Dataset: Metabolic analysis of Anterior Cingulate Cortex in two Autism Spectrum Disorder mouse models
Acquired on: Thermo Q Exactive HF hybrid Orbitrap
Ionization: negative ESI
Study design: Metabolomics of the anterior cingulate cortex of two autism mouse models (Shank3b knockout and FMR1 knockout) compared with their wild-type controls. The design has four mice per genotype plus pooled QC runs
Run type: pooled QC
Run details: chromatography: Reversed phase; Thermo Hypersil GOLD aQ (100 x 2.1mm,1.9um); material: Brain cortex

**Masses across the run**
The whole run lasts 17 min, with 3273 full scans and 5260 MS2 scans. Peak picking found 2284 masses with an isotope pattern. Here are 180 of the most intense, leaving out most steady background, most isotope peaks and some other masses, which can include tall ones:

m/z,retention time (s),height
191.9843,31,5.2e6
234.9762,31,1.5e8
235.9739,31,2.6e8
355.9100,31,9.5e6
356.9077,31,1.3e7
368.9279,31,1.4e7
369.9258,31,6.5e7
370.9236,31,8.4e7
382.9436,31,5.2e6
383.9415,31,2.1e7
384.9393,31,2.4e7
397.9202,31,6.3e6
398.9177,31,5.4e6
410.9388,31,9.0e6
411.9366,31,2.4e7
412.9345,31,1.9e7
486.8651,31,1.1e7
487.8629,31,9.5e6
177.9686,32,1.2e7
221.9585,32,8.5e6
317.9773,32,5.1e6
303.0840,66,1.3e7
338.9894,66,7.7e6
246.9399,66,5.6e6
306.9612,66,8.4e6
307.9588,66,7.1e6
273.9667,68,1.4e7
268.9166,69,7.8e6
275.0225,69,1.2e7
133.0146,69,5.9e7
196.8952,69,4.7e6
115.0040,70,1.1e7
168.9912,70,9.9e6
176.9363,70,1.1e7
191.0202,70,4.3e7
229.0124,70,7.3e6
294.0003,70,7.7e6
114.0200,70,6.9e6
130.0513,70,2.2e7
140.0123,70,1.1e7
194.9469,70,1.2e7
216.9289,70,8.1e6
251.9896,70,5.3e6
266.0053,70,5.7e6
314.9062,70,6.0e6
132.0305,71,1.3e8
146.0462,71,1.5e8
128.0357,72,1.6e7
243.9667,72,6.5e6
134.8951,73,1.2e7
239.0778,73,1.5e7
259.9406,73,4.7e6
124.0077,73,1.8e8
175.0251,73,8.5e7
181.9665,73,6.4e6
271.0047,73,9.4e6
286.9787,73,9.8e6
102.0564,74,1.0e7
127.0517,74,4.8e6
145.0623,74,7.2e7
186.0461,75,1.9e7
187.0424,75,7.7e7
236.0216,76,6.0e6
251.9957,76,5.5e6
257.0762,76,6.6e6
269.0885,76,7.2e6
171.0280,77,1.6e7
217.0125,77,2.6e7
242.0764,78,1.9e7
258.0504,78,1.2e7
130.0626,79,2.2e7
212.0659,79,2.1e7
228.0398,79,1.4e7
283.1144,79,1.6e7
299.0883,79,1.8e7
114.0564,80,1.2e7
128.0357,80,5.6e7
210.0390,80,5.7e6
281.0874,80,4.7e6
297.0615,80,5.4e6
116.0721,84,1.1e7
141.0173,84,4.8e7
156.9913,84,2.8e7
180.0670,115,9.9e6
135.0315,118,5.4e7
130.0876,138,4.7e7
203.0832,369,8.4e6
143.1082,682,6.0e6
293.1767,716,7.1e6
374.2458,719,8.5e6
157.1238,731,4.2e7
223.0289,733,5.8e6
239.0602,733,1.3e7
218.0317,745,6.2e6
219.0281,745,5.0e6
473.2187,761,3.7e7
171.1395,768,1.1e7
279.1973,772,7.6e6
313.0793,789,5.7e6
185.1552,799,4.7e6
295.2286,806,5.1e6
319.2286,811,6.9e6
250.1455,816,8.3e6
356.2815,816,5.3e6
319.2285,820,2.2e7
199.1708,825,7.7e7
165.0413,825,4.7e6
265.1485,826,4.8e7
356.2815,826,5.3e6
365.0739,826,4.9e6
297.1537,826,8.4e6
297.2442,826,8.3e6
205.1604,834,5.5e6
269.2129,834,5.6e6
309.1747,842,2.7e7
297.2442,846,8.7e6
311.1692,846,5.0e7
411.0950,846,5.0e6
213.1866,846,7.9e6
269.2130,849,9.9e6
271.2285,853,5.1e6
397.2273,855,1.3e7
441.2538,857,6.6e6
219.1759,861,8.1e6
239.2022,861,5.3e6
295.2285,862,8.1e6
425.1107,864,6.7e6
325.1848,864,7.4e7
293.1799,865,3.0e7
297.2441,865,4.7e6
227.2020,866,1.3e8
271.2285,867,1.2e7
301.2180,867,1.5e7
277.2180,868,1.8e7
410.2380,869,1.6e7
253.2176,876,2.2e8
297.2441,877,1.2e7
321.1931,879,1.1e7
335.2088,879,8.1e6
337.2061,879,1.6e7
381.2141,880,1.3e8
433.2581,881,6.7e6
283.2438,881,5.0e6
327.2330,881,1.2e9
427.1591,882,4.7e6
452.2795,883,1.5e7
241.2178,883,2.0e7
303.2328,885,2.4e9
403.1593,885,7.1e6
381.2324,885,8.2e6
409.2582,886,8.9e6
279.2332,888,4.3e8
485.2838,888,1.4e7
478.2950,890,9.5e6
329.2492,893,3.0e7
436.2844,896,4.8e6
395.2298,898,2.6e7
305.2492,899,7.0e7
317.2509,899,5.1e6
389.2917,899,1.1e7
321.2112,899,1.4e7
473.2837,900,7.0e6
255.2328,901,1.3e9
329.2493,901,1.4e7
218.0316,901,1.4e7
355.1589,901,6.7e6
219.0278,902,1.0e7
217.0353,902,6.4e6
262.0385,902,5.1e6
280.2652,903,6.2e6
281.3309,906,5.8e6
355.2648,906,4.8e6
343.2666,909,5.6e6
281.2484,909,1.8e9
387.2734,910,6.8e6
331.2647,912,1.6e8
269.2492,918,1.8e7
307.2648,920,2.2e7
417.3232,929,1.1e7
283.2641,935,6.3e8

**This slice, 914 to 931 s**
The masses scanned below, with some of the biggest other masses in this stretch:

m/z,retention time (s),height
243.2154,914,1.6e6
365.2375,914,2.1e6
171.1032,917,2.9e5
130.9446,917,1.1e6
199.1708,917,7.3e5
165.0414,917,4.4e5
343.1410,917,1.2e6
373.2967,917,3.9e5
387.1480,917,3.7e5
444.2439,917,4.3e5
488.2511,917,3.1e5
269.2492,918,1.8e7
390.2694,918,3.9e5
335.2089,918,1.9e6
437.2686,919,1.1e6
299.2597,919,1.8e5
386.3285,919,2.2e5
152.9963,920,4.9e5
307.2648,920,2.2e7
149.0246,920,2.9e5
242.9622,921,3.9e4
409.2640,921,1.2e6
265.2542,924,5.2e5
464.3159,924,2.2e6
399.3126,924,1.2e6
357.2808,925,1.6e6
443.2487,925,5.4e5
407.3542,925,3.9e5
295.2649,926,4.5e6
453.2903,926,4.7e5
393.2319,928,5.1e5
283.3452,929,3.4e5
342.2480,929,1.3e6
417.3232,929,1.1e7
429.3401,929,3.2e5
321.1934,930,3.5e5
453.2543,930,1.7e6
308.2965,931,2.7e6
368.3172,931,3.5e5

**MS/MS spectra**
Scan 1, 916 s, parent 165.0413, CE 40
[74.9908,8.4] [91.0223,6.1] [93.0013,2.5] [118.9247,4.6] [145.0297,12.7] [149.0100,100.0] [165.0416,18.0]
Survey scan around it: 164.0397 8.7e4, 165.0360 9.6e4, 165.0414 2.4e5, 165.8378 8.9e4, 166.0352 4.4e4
Candidate ion formulas, none certain: C6H13OS2- 0.36. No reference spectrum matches.

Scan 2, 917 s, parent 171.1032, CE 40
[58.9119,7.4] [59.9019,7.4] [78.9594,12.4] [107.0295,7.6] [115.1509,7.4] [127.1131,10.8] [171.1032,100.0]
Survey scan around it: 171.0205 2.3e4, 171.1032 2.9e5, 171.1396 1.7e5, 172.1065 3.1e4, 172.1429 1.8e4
Tentative composition C9H15O3-.

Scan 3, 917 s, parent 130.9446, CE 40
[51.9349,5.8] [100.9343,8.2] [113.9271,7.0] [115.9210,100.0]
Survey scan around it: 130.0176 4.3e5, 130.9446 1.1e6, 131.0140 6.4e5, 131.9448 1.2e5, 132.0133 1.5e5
Reads as inorganic or metal-containing ion.

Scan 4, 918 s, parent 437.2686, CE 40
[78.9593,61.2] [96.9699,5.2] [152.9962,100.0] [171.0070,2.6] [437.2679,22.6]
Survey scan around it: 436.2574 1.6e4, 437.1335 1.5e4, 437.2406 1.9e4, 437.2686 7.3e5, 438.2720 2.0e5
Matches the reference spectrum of LPA 18:0: C21H43O7P, ion [M-H]-.
Peak assignments:
78.9593 O3P-
96.9699 H2O4P-
152.9962 C3H6O5P-
171.0070 C3H8O6P-
437.2679 precursor

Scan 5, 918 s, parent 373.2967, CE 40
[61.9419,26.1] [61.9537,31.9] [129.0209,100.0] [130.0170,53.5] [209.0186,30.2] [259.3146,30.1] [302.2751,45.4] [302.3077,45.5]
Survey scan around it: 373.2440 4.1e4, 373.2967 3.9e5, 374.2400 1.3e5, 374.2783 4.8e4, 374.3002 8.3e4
Tentative composition C21H41O5-. Some main peaks are unassigned, so the spectrum may be mixed.

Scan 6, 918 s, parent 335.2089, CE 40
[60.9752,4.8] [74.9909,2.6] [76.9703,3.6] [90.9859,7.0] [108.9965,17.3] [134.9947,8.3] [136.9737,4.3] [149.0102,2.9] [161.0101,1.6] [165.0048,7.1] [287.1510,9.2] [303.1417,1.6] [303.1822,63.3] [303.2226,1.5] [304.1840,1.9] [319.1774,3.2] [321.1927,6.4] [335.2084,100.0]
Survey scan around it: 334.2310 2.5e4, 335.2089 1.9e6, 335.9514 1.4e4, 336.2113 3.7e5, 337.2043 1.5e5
Tentative composition C16H31O7-. This ion alone may not settle the call.
Peak assignments:
134.9947 C3H3O6-
149.0102 C4H5O6-
165.0048 C4H5O7-
287.1510 C14H23O6-
303.1822 C15H27O6- (CH4O lost)
319.1774 C15H27O7- (CH4 lost)
321.1927 C15H29O7- (CH2 lost)
335.2084 precursor

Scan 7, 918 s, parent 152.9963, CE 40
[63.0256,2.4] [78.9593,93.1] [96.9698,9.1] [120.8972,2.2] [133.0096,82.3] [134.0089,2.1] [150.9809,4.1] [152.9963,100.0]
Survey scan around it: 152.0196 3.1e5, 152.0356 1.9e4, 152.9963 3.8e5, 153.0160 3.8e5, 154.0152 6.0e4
Appears at about the same time as scan 4, which has this ion among its fragments, so it may be a piece broken off in the ion source. From this scan alone: Ion formula C3H6O5P-; adduct and structure open.
Peak assignments:
78.9593 O3P- (C3H6O2 lost)
96.9698 H2O4P- (C3H4O lost)
152.9963 precursor

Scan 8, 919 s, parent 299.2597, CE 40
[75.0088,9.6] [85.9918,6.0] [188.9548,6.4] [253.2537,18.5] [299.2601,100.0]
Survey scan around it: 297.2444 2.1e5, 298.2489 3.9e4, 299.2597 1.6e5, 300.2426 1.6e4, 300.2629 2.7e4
Ion formula C18H35O3-; adduct and structure open.
Peak assignments:
75.0088 C2H3O3-
253.2537 C17H33O- (CH2O2 lost)
299.2601 precursor

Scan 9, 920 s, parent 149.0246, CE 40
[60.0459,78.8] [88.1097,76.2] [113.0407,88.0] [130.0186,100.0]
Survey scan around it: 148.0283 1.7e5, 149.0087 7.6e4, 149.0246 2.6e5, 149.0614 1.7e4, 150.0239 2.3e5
Tentative composition C8H5O3-.

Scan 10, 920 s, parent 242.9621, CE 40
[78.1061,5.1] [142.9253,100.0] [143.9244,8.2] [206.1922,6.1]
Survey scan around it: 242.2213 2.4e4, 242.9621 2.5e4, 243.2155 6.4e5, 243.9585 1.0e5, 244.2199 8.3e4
Reads as inorganic or metal-containing ion. The spectrum may be mixed.

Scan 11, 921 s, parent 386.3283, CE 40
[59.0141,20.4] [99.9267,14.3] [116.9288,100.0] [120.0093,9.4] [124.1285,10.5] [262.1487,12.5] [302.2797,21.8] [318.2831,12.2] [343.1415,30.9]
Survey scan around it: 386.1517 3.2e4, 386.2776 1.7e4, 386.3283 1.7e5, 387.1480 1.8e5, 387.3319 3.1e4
Tentative composition C22H44NO4-. This ion alone may not settle the call. Some main peaks are unassigned, so the spectrum may be mixed.

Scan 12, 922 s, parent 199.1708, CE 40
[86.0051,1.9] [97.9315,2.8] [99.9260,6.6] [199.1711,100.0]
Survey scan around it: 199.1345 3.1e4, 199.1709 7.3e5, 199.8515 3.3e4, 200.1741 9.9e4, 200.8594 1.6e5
Ion formula C12H23O2-; adduct and structure open.

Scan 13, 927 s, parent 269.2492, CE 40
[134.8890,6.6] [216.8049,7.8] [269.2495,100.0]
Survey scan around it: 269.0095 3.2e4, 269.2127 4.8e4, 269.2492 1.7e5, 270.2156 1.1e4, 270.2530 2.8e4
Tentative composition C17H33O2-. This scan alone may not settle the call.

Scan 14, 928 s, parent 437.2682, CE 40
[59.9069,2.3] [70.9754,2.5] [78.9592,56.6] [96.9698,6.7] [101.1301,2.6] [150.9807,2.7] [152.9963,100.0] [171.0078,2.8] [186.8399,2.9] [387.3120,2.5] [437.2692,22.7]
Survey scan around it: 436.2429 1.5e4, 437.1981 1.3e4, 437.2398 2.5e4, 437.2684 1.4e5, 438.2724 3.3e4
LPA 18:0, C21H43O7P, [M-H]- (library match).
Peak assignments:
78.9592 O3P-
96.9698 H2O4P-
150.9807 C3H4O5P-
152.9963 C3H6O5P-
437.2692 precursor

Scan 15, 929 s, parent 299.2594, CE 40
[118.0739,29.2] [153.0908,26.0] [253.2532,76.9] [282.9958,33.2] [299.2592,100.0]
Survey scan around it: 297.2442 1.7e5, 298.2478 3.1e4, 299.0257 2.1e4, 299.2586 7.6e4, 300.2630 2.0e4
Ion formula C18H35O3-; adduct and structure open.

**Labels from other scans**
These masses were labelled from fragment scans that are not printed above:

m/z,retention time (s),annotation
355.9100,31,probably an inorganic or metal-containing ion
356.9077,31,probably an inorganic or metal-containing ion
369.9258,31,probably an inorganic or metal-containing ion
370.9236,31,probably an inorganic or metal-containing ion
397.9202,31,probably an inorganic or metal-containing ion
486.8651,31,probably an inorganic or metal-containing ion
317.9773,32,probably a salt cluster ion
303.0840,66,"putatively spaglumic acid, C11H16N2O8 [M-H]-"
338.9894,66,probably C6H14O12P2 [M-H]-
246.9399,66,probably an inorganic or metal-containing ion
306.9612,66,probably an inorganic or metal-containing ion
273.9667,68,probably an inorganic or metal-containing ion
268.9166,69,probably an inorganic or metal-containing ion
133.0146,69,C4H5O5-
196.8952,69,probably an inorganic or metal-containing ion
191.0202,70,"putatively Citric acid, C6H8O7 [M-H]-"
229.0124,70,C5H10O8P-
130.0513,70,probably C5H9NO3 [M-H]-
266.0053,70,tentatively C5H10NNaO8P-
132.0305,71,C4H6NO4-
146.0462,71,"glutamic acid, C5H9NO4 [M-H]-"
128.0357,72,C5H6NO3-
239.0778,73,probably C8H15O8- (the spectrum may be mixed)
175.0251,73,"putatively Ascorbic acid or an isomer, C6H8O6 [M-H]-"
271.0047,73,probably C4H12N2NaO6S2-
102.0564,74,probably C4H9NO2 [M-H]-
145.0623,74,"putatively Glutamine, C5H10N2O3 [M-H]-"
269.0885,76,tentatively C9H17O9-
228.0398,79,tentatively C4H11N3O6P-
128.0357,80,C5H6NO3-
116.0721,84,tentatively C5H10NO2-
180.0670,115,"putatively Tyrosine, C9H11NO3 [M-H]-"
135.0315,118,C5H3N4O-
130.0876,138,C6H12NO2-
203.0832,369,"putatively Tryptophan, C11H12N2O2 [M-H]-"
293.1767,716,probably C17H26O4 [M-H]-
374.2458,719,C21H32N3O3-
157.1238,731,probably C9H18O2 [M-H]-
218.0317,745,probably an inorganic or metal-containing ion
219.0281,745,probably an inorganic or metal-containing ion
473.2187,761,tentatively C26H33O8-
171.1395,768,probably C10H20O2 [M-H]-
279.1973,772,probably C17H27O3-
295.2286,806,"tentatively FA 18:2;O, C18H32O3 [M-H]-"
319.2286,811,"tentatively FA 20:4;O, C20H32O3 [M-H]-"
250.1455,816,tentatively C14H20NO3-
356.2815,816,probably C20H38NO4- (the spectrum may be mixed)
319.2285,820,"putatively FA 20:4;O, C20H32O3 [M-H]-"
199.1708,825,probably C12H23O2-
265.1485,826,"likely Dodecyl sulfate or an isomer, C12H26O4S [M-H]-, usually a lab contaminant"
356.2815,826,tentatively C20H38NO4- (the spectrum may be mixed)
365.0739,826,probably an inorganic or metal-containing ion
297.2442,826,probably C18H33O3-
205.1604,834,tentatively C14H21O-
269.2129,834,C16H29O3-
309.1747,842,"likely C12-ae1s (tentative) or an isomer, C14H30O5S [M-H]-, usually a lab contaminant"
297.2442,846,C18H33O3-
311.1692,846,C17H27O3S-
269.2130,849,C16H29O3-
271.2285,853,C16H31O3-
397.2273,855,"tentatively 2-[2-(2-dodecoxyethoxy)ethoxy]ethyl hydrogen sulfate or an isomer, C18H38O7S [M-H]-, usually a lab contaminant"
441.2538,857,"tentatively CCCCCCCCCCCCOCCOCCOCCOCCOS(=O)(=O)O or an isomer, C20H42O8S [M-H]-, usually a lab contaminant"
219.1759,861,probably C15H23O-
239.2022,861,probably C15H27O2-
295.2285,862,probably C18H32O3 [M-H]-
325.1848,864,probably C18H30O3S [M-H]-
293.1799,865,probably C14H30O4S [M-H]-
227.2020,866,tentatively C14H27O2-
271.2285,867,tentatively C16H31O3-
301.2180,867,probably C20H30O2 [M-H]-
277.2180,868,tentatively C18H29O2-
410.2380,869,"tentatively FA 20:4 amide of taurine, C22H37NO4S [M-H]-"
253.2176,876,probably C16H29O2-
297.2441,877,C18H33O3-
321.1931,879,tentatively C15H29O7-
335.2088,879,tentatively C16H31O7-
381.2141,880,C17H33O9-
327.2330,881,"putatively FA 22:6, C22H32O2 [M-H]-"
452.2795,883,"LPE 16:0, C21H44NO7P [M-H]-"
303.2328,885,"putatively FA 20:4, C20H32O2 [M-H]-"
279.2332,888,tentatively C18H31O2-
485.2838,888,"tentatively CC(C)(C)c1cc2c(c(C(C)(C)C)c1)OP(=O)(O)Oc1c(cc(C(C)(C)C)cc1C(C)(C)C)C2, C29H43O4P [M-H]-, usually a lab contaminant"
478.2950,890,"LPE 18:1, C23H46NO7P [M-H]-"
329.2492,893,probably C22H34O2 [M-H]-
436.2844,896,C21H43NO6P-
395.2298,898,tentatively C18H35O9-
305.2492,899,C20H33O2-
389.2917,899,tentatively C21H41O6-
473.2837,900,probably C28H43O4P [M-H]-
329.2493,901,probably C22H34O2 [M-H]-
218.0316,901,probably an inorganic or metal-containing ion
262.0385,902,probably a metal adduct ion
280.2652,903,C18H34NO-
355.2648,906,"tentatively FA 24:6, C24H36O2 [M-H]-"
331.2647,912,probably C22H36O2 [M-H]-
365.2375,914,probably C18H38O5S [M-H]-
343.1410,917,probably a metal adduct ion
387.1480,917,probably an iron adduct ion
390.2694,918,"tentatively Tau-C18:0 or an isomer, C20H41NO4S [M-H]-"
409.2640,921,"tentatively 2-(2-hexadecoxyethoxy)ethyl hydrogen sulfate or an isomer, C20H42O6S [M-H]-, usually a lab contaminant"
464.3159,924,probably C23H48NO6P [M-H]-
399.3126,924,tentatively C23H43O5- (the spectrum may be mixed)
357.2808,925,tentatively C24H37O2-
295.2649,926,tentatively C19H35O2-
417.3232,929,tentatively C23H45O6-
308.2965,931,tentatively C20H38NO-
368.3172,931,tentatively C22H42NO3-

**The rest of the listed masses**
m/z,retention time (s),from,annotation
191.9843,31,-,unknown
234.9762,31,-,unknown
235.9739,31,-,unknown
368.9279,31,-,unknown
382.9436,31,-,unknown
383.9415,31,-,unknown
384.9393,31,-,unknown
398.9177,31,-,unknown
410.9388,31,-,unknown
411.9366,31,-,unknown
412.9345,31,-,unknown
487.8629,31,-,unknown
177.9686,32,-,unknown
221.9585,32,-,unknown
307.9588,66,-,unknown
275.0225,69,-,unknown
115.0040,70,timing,probably [M-H-H2O]- of the molecule that gives 133.0146 (C4H6O5)
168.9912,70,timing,probably [M+Cl]- of the molecule that gives 133.0146 (C4H6O5)
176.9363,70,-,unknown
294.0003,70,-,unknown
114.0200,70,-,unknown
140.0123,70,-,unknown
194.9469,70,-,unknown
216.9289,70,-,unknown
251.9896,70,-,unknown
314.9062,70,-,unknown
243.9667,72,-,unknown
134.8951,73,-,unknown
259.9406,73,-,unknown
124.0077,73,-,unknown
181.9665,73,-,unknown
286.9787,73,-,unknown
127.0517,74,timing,probably [M-H-H2O]- of the molecule that gives 145.0623 (putatively Glutamine)
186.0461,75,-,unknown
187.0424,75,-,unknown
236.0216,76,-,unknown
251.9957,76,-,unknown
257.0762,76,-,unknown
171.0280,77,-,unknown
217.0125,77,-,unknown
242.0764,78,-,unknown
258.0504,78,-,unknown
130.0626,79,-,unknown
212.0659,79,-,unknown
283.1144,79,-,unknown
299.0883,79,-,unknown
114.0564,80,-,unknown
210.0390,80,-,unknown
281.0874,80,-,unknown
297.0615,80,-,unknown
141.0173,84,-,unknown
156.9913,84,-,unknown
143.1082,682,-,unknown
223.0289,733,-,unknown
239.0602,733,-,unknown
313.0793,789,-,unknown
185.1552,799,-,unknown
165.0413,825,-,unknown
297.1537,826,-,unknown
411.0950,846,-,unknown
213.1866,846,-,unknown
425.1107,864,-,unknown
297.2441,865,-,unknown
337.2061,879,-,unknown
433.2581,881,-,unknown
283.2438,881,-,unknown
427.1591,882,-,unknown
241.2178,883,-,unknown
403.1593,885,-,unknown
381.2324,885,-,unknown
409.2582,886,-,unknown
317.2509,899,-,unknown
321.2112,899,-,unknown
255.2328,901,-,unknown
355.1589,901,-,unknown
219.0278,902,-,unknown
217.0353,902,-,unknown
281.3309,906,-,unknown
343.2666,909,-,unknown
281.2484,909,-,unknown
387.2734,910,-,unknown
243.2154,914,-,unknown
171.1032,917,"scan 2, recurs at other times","tentatively C9H15O3- (perhaps background, or a peak's tail)"
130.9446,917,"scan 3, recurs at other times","probably an inorganic or metal-containing ion (perhaps background, or a peak's tail)"
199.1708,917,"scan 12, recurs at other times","probably C12H23O2- (perhaps background, or a peak's tail)"
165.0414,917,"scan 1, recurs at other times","unknown (perhaps background, or a peak's tail)"
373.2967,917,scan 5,tentatively C21H41O5- (the spectrum may be mixed)
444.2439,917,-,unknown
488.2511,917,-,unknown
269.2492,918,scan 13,tentatively C17H33O2-
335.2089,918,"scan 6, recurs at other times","tentatively C16H31O7- (perhaps background, or a peak's tail)"
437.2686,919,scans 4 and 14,"putatively LPA 18:0, C21H43O7P [M-H]-"
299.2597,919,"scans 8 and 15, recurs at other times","C18H35O3- (perhaps background, or a peak's tail)"
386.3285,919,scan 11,tentatively C22H44NO4- (the spectrum may be mixed)
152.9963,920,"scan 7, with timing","C3H6O5P-, probably an in-source fragment of the molecule that gives 437.2686 (putatively LPA 18:0)"
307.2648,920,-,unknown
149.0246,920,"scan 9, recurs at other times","tentatively C8H5O3- (perhaps background, or a peak's tail)"
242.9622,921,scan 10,probably an inorganic or metal-containing ion
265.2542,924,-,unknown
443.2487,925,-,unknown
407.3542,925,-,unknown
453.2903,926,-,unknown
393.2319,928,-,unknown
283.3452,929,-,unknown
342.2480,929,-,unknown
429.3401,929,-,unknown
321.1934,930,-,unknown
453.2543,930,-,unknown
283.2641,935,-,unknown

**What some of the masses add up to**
- At 69 s, 3 masses probably come from one molecule, C4H6O5: 133.0146 [M-H]-, 168.9912 [M+Cl]- and 115.0040 [M-H-H2O]-.
- At 74 s, 2 masses probably come from one molecule, putatively Glutamine (C5H10N2O3): 145.0623 [M-H]- and 127.0517 [M-H-H2O]-.
- At 919 s, 2 masses probably come from one molecule, putatively LPA 18:0 (C21H43O7P): 437.2686 [M-H]- and 152.9963 fragment.